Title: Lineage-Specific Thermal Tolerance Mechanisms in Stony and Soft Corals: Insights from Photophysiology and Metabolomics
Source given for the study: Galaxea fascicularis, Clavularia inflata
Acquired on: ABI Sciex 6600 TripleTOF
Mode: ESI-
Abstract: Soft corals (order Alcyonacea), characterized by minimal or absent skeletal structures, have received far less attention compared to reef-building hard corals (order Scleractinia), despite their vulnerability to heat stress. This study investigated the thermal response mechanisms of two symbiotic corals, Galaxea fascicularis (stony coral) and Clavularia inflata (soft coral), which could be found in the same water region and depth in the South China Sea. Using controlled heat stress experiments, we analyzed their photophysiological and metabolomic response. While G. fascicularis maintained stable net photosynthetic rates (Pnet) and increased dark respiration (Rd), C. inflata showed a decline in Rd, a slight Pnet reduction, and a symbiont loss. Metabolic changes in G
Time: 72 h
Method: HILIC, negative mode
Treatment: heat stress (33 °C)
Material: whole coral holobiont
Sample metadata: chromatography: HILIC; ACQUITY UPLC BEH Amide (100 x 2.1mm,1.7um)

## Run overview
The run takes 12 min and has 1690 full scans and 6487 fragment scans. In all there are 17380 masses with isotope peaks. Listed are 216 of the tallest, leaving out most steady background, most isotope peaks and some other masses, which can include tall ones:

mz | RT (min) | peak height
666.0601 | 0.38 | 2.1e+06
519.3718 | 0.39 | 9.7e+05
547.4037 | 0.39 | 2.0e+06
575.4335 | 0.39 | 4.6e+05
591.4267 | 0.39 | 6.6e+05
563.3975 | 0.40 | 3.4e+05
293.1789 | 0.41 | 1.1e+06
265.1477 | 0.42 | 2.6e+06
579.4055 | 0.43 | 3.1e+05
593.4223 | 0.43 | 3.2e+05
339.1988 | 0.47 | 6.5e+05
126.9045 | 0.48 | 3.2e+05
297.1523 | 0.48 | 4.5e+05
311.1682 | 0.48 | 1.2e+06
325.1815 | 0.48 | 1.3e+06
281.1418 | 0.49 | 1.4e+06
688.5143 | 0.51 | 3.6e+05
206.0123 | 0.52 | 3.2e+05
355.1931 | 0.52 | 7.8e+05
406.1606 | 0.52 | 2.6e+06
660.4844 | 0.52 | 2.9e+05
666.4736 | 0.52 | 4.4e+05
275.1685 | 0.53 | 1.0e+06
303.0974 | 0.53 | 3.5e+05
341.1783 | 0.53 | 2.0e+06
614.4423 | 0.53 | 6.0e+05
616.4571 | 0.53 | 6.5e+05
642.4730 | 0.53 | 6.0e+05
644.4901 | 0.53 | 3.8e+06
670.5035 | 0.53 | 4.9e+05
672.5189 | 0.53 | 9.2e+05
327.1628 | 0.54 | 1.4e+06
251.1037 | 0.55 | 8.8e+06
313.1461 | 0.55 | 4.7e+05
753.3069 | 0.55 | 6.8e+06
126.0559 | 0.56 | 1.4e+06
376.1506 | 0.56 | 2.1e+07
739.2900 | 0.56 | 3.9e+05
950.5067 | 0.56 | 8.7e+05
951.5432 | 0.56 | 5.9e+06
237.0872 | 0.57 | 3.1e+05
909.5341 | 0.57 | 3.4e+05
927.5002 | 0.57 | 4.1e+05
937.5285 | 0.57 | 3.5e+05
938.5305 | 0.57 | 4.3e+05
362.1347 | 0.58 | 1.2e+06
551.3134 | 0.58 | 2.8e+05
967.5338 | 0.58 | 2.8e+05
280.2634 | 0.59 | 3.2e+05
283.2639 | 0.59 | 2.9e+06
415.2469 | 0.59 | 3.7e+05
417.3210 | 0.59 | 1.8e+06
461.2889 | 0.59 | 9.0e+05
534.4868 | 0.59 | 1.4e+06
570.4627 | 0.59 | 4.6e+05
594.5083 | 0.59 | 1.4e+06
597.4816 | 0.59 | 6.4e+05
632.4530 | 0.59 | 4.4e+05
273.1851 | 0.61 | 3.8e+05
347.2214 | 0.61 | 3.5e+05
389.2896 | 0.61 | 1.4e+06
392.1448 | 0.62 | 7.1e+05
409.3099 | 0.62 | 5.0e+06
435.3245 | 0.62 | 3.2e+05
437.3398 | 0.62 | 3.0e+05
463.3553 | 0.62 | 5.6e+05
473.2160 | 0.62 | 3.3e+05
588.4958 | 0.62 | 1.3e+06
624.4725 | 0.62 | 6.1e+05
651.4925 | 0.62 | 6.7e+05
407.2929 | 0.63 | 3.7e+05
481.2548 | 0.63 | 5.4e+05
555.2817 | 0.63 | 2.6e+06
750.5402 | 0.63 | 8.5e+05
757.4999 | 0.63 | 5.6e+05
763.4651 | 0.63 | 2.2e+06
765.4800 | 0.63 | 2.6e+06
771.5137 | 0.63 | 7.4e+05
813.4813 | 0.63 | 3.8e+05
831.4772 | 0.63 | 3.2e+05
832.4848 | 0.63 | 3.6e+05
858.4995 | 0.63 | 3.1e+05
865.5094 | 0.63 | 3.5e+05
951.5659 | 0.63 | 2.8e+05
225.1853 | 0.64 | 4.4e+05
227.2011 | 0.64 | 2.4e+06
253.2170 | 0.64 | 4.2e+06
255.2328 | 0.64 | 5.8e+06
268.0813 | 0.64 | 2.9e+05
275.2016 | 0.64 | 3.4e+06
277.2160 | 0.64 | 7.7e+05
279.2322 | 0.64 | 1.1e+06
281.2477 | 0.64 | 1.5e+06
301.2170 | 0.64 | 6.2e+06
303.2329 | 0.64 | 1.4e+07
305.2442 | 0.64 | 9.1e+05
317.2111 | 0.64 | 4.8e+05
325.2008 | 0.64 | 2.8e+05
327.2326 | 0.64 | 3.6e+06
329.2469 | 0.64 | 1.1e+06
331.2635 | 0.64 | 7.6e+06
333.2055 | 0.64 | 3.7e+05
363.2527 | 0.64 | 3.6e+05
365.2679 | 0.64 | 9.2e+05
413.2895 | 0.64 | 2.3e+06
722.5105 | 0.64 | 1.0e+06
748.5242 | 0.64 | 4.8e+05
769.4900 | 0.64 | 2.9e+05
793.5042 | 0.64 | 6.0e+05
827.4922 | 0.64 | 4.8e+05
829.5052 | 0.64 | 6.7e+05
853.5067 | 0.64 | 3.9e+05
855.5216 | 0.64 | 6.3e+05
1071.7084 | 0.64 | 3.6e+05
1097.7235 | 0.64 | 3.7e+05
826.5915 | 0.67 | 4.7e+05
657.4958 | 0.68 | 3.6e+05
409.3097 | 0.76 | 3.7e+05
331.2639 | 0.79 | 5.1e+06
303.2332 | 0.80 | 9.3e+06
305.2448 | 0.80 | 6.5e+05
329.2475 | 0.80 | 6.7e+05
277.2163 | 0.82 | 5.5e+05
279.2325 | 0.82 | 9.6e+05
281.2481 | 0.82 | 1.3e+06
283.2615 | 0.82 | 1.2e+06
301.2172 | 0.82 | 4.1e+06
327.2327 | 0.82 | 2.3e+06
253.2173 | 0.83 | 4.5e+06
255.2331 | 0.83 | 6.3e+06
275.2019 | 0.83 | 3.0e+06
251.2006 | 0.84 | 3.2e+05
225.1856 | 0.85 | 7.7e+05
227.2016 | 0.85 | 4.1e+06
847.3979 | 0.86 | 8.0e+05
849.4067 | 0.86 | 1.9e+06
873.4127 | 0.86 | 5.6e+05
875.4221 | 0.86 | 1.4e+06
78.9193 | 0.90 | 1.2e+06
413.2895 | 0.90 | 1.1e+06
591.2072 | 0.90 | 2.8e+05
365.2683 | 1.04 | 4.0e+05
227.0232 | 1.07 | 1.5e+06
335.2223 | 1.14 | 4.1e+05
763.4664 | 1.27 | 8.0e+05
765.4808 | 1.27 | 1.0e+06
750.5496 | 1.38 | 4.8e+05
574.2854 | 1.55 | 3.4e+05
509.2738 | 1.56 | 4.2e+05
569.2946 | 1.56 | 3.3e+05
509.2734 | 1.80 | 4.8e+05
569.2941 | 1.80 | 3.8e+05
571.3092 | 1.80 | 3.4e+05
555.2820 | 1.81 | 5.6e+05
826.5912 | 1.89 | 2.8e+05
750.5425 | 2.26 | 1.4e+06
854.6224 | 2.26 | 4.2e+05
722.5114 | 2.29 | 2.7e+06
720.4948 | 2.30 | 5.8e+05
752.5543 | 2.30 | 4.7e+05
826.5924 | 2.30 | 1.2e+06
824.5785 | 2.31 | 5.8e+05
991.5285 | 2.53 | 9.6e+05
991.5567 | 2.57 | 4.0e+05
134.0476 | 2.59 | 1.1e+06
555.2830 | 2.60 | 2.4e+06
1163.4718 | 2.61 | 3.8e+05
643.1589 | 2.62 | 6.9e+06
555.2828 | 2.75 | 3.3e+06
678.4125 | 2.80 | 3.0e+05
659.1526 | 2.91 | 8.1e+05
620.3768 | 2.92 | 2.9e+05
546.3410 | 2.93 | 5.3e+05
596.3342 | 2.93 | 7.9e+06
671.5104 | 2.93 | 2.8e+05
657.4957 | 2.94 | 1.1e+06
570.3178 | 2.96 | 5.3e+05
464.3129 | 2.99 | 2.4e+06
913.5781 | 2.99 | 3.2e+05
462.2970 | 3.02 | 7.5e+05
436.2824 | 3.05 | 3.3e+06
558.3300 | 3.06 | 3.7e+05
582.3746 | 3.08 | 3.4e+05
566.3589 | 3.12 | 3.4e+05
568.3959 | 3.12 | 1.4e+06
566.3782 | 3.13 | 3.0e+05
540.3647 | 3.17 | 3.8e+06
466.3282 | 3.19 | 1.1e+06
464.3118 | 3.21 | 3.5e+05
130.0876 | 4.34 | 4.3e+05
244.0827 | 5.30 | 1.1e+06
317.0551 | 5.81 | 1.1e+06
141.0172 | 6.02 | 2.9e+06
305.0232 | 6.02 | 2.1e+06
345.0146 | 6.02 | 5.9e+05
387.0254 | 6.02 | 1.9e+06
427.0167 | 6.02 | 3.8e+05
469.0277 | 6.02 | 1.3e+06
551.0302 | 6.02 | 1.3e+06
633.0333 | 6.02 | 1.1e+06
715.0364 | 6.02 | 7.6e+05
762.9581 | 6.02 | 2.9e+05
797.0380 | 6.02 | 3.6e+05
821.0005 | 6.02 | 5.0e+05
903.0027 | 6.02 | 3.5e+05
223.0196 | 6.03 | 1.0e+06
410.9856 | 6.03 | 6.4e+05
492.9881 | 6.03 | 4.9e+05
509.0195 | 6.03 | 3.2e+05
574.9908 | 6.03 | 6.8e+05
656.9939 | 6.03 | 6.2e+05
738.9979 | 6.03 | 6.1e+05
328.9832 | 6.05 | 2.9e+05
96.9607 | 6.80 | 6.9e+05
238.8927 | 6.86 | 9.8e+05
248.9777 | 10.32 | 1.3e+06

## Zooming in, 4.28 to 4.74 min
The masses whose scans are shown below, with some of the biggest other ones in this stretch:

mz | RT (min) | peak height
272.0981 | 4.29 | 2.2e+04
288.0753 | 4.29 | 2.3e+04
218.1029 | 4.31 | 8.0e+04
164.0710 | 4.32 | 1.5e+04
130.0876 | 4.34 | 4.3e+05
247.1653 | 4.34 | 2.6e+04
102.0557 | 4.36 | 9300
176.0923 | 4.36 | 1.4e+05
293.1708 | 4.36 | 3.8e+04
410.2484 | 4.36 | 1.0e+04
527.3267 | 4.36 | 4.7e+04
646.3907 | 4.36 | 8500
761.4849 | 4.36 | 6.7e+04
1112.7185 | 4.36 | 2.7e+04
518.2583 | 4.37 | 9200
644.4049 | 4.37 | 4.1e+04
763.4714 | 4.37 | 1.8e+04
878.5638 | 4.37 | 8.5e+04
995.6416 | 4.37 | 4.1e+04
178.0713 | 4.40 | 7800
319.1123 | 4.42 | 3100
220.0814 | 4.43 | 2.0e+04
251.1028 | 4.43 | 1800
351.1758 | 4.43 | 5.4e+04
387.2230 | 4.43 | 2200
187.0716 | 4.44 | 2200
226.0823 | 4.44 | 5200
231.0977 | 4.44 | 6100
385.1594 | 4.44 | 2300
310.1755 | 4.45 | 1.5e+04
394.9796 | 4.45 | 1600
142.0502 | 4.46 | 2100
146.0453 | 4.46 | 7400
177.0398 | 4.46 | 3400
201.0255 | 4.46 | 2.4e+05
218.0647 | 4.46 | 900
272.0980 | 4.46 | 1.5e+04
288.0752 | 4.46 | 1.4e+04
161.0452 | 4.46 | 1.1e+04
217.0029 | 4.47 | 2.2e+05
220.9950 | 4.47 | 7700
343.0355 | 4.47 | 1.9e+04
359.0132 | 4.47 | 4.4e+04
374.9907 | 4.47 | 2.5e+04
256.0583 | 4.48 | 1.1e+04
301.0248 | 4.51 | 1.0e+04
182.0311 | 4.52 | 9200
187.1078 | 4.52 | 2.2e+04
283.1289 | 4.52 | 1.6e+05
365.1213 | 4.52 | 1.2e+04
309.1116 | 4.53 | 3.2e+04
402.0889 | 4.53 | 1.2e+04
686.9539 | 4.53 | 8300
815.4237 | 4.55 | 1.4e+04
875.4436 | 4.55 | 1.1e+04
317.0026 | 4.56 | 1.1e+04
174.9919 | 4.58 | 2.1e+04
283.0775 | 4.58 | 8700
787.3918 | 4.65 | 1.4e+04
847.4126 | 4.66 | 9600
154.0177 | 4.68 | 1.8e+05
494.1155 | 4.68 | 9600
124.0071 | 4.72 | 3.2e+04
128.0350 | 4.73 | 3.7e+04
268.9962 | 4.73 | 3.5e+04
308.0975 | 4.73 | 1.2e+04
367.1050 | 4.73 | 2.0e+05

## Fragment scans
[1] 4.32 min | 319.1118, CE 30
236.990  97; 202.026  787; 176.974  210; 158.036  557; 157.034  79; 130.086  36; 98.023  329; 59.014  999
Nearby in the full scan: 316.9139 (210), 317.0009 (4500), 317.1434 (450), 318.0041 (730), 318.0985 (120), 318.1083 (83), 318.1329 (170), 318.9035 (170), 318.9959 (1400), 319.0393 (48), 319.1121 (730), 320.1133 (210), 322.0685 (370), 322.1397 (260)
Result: Tentative formulas, best first: C12H19N2O8- 0.20. Small ions: 59.014 C2H3O2-. The spectrum may be mixed.

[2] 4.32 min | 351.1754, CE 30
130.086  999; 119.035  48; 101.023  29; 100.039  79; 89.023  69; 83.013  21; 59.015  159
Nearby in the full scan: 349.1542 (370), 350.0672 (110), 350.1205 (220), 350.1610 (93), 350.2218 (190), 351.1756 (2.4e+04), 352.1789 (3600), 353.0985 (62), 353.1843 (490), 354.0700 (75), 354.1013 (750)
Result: Tentative composition C14H27N2O8-. Confidence 0.52.
Fragment ions:
130.086: C6H12NO2-
119.035: C4H7O4-
100.039: C4H6NO2-
89.023: C3H5O3-
59.015: C2H3O2-

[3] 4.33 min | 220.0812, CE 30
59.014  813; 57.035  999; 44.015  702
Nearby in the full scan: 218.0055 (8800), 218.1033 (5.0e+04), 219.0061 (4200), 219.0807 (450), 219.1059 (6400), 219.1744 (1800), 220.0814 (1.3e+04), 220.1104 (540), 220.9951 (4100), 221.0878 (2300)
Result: C8H14NO6-; most likely C8H15NO6 as [M-H]-. No structure assigned. Confidence 0.78.
Fragment ions:
59.014: C2H3O2-
57.035: C3H5O-
44.015: CH2NO-

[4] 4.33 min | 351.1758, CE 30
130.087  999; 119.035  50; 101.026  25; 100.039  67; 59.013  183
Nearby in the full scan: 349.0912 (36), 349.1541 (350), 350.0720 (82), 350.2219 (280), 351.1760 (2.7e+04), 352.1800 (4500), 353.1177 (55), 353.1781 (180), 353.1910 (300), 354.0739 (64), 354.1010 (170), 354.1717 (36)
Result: Tentative composition C14H27N2O8-. Confidence 0.52.
Fragment ions:
130.087: C6H12NO2-
119.035: C4H7O4-
100.039: C4H6NO2-
59.013: C2H3O2-

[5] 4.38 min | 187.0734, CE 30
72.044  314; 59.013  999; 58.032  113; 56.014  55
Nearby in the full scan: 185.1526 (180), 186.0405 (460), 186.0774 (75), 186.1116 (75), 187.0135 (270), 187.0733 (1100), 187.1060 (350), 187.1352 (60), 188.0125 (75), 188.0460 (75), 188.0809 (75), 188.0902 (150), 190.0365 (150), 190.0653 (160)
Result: C7H11N2O4-; most likely C7H12N2O4 as [M-H]-. No structure assigned. This scan alone may not settle the call. Confidence 0.84.
Chance of each structure for C7H12N2O4 [M-H]-:
Aceglutamide, CC(=O)NC(CCC(N)=O)C(=O)O (38%)
N-hydroxy-3-(6-oxooxazinan-3-yl)propanamide, O=C(CCC1CCC(=O)ON1)NO (10%)
1-(3-acetyl-4,5-dihydroxyimidazolidin-1-yl)ethanone, CC(=O)N1CN(C(C)=O)C(O)C1O (4%)
none of these (48%)
Fragment ions:
72.044: C3H6NO-
59.013: C2H3O2-
56.014: C2H2NO-

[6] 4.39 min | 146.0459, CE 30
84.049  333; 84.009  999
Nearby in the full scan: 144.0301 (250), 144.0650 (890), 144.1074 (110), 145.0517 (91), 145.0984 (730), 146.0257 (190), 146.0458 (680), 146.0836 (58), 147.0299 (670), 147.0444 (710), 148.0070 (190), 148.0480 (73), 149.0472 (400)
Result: C5H8NO4-; most likely C5H9NO4 as [M-H]-. No structure assigned. Confidence 0.92. Class: Carboxylic acids and derivatives. This scan alone may not settle the call.
Chance of each structure for C5H9NO4 [M-H]-:
N-acetylserine, CC(=O)NC(CO)C(=O)O (47%)
2-formamido-3-hydroxybutanoic acid, CC(O)C(NC=O)C(=O)O (8%)
O=C(O)C1NCC(O)C1O (4%)
none of these (41%)
Fragment ions:
84.009: C3H2NO2-

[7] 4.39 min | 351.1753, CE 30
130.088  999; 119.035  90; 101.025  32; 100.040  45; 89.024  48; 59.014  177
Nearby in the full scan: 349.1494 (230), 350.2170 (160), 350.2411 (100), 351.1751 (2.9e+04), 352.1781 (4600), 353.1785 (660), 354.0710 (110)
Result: Tentative composition C14H27N2O8-. Confidence 0.52.
Fragment ions:
130.088: C6H12NO2-
119.035: C4H7O4-
100.040: C4H6NO2-
89.024: C3H5O3-
59.014: C2H3O2-

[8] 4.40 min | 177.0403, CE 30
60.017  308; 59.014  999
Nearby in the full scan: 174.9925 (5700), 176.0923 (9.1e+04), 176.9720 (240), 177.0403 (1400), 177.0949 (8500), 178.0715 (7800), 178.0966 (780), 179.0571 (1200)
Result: Tentative composition C6H9O6-. Confidence 0.68. The spectrum may be mixed.
Fragment ions:
59.014: C2H3O2-

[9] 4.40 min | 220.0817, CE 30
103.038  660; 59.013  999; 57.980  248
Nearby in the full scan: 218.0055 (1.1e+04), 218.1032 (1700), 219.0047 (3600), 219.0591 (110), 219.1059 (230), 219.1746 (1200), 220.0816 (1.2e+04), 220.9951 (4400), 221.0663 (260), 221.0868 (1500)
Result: C8H14NO6-; most likely C8H15NO6 as [M-H]-. No structure assigned. Confidence 0.76.
Chance of each structure for C8H15NO6 [M-H]-:
N-Acetyl-D-Mannosamine, CC(=O)NC(C=O)C(O)C(O)C(O)CO (30%)
none of these (70%)
Fragment ions:
103.038: C4H7O3-
59.013: C2H3O2-

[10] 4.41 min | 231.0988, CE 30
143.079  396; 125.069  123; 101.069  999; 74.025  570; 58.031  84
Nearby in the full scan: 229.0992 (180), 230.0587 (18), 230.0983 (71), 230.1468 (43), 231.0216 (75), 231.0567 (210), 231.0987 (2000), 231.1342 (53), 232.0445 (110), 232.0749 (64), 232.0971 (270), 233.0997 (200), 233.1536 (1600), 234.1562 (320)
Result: Tentative composition C9H15N2O5-. This scan alone may not settle the call.

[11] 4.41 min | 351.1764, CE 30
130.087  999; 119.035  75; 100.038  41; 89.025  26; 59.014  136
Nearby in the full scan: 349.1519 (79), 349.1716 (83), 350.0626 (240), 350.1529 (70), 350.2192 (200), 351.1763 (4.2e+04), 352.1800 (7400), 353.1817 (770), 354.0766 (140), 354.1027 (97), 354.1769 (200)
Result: Tentative composition C14H27N2O8-. Confidence 0.52.
Fragment ions:
130.087: C6H12NO2-
119.035: C4H7O4-
100.038: C4H6NO2-
59.014: C2H3O2-

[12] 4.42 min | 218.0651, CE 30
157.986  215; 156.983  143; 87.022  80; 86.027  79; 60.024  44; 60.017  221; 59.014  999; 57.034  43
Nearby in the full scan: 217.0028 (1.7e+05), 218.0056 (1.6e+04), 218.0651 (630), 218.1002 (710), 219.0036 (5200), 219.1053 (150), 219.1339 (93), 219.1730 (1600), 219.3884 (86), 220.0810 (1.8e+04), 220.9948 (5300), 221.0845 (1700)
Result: Tentative formulas, best first: C8H12NO6- 0.49. Small ions: 59.014 C2H3O2-. The spectrum may be mixed.

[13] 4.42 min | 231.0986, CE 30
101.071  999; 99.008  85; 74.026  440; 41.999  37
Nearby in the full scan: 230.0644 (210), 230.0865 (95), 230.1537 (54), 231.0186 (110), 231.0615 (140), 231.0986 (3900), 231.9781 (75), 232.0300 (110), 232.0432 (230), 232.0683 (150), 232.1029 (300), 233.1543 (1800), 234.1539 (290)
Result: Tentative composition C9H15N2O5-. Confidence 0.69. Class: Carboxylic acids and derivatives.
Fragment ions:
101.071: C4H9N2O-
99.008: C4H3O3-
74.026: C2H4NO2-

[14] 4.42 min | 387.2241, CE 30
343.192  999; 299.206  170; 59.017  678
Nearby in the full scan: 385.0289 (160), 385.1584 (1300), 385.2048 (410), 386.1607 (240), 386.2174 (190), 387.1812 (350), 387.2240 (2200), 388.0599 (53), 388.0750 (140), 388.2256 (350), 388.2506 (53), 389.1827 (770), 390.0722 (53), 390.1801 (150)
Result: The ion is C17H31N4O6-. This scan alone may not settle the call. Much of the strong signal is not assigned to this ion.

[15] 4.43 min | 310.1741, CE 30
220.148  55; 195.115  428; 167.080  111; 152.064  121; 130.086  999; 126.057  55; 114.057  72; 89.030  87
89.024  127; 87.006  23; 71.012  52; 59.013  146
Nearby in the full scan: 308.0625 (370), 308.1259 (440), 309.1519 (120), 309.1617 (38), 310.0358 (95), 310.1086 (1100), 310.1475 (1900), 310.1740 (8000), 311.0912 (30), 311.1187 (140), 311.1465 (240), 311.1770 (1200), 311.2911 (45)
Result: Likely Val-pro-pro, CC(C)C(N)C(=O)N1CCCC1C(=O)N1CCCC1C(=O)O or a close isomer (C15H25N3O4, [M-H]-). Confidence 0.72.
Fragment ions:
195.115: C10H15N2O2-
130.086: C6H12NO2-
126.057: C6H8NO2-
114.057: C5H8NO2-
89.024: C3H5O3-
59.013: C2H3O2-

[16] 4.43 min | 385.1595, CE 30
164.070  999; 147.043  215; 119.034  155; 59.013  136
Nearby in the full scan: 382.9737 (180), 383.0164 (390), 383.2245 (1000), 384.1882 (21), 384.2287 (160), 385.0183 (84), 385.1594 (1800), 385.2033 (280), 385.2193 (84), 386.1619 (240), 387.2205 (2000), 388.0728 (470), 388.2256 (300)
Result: Tentative composition C17H25N2O8-. Confidence 0.59.
Fragment ions:
164.070: C9H10NO2-
147.043: C9H7O2-
119.034: C4H7O4-
59.013: C2H3O2-

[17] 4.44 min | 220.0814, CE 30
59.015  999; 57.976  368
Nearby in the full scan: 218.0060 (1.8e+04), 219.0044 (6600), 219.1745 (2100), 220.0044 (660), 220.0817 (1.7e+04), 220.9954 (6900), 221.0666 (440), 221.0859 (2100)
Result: C8H14NO6-; most likely C8H15NO6 as [M-H]-. No structure assigned. This scan alone may not settle the call. Confidence 0.77.
Chance of each structure for C8H15NO6 [M-H]-:
N-Acetyl-D-Mannosamine, CC(=O)NC(C=O)C(O)C(O)C(O)CO (25%)
none of these (75%)
Fragment ions:
59.015: C2H3O2-

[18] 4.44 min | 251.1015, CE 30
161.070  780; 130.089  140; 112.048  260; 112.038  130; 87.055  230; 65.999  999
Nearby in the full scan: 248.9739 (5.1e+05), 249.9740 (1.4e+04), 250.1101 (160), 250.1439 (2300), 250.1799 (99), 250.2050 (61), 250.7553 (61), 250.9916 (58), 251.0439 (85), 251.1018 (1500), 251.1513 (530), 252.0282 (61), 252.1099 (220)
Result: Tentative formulas, best first: C12H15N2O4- 0.38. Small ions: 130.089 C6H12NO2-, 87.055 C3H7N2O-.

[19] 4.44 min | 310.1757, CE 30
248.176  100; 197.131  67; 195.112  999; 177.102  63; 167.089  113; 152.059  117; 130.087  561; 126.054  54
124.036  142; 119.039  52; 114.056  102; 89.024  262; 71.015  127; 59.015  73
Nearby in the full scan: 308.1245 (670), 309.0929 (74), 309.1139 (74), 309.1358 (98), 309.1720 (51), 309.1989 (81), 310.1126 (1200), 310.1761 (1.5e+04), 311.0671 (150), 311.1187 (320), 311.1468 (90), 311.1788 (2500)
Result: Likely Val-pro-pro, CC(C)C(N)C(=O)N1CCCC1C(=O)N1CCCC1C(=O)O or a close isomer (C15H25N3O4, [M-H]-). Confidence 0.71.
Fragment ions:
248.176: C14H22N3O-
197.131: C10H17N2O2-
195.112: C10H15N2O2-
177.102: C10H13N2O-
130.087: C6H12NO2-
126.054: C6H8NO2-
114.056: C5H8NO2-
89.024: C3H5O3-
71.015: C3H3O2-
59.015: C2H3O2-

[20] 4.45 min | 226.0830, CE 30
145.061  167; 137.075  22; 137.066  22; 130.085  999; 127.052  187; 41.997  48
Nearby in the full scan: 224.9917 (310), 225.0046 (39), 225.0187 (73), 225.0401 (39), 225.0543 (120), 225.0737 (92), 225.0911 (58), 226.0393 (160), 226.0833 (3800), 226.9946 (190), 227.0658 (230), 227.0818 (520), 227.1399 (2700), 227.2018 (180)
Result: Tentative formulas, best first: C9H12N3O4- 0.88. If right, neutral C9H13N3O4, [M-H]-. Under C9H12N3O4-: fragment formulas: 145.061 C5H9N2O3-, 130.085 C6H12NO2-, 127.052 C5H7N2O2-, 41.997 CNO-.

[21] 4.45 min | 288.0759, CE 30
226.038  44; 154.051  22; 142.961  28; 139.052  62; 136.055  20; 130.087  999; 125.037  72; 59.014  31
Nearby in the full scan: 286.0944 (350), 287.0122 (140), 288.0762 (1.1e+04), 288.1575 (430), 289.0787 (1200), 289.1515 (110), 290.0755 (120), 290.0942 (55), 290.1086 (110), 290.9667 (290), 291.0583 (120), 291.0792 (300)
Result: Not annotated.

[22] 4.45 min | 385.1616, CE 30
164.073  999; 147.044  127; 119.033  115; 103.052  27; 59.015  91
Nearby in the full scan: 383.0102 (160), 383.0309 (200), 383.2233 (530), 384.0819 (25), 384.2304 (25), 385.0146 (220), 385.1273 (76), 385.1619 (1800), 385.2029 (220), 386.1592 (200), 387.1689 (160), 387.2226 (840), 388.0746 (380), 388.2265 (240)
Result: Tentative composition C17H25N2O8-. Confidence 0.59.
Fragment ions:
164.073: C9H10NO2-
147.044: C9H7O2-
59.015: C2H3O2-

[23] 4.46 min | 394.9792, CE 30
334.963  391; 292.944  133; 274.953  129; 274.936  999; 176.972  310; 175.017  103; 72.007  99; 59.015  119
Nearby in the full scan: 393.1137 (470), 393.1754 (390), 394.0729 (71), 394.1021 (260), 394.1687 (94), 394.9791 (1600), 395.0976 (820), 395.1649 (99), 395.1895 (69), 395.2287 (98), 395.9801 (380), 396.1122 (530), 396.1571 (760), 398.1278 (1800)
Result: Reads as inorganic or metal-containing ion. Confidence 0.80.

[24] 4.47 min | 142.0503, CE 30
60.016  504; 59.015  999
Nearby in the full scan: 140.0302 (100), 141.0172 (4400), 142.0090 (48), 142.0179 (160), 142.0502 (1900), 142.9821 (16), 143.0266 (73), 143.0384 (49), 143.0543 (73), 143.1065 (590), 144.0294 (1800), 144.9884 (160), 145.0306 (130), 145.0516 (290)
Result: C6H8NO3-; most likely C6H9NO3 as [M-H]-. No structure assigned. Confidence 0.74.
Fragment ions:
59.015: C2H3O2-

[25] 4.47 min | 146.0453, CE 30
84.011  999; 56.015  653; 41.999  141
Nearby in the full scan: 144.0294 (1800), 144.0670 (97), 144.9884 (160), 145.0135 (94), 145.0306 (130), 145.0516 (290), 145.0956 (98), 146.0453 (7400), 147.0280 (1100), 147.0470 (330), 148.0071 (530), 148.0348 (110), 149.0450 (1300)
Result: C5H8NO4-; most likely C5H9NO4 as [M-H]-. No structure assigned. Confidence 0.89.
Chance of each structure for C5H9NO4 [M-H]-:
methyl 2-formamido-3-hydroxypropanoate, COC(=O)C(CO)NC=O (14%)
2-formamido-3-hydroxybutanoic acid, CC(O)C(NC=O)C(=O)O (7%)
none of these (79%)
Fragment ions:
84.011: C3H2NO2-
56.015: C2H2NO-
41.999: CNO-

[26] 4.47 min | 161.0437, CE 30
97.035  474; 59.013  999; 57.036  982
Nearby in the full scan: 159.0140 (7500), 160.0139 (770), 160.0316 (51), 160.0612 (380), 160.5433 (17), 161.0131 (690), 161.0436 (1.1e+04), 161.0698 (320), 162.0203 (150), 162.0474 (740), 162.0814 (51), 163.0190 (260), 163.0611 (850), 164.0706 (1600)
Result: Tentative composition C6H9O5-. Much of the strong signal is not assigned to this ion.

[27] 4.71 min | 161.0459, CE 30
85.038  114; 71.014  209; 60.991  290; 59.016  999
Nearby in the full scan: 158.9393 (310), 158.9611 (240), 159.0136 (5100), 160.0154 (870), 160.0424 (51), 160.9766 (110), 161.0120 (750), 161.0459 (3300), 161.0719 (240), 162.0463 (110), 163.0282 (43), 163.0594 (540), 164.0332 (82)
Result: The ion is C6H9O5-. Much of the strong signal is not assigned to this ion.

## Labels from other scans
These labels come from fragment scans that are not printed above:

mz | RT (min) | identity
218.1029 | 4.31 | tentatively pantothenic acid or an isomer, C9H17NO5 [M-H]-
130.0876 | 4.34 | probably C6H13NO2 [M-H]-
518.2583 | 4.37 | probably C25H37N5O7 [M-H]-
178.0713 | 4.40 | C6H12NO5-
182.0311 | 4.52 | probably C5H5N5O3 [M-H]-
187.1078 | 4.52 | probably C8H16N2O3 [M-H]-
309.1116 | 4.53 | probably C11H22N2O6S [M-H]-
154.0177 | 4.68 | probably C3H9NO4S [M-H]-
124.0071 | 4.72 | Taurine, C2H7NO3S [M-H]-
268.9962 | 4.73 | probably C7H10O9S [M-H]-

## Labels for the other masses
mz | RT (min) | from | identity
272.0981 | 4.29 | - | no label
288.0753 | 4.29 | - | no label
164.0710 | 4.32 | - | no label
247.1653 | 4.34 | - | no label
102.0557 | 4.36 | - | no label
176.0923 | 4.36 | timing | probably [M+HCOO]- of the molecule that gives 130.0876 (C6H13NO2)
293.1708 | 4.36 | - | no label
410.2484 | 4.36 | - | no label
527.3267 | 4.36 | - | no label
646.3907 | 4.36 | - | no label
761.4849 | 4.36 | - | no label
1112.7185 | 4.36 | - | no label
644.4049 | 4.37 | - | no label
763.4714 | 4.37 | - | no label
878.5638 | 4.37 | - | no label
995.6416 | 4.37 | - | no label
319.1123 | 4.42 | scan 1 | no label
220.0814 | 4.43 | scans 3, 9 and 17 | probably C8H15NO6 [M-H]-
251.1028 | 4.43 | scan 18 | no label
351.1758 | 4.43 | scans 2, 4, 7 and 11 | tentatively C14H27N2O8-
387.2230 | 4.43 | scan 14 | probably C17H31N4O6- (the spectrum may be mixed)
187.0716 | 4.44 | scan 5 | probably C7H12N2O4 [M-H]-
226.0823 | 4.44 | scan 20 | no label
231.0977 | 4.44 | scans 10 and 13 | tentatively C9H15N2O5-
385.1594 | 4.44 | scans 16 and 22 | tentatively C17H25N2O8-
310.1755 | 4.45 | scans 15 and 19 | likely Val-pro-pro or an isomer, C15H25N3O4 [M-H]-
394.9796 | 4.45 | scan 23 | probably an inorganic or metal-containing ion
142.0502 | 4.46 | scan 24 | probably C6H9NO3 [M-H]-
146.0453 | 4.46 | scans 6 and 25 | probably C5H9NO4 [M-H]-
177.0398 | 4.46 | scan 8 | tentatively C6H9O6- (the spectrum may be mixed)
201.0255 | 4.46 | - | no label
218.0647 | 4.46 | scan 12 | no label
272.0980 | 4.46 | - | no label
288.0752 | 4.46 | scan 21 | no label
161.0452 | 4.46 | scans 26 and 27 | tentatively C6H9O5- (the spectrum may be mixed)
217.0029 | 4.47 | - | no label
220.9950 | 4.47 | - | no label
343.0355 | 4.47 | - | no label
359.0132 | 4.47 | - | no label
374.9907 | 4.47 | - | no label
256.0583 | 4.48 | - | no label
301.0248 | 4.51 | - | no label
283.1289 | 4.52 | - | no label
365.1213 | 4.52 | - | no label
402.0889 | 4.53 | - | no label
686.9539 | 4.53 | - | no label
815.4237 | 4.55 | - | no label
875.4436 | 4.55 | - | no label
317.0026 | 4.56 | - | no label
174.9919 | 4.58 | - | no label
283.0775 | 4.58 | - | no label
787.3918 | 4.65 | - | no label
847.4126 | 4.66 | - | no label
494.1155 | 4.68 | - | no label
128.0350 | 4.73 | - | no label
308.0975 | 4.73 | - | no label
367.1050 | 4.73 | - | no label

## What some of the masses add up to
- At 4.34 min, 2 masses probably come from one molecule, C6H13NO2: 130.0876 [M-H]- and 176.0923 [M+HCOO]-.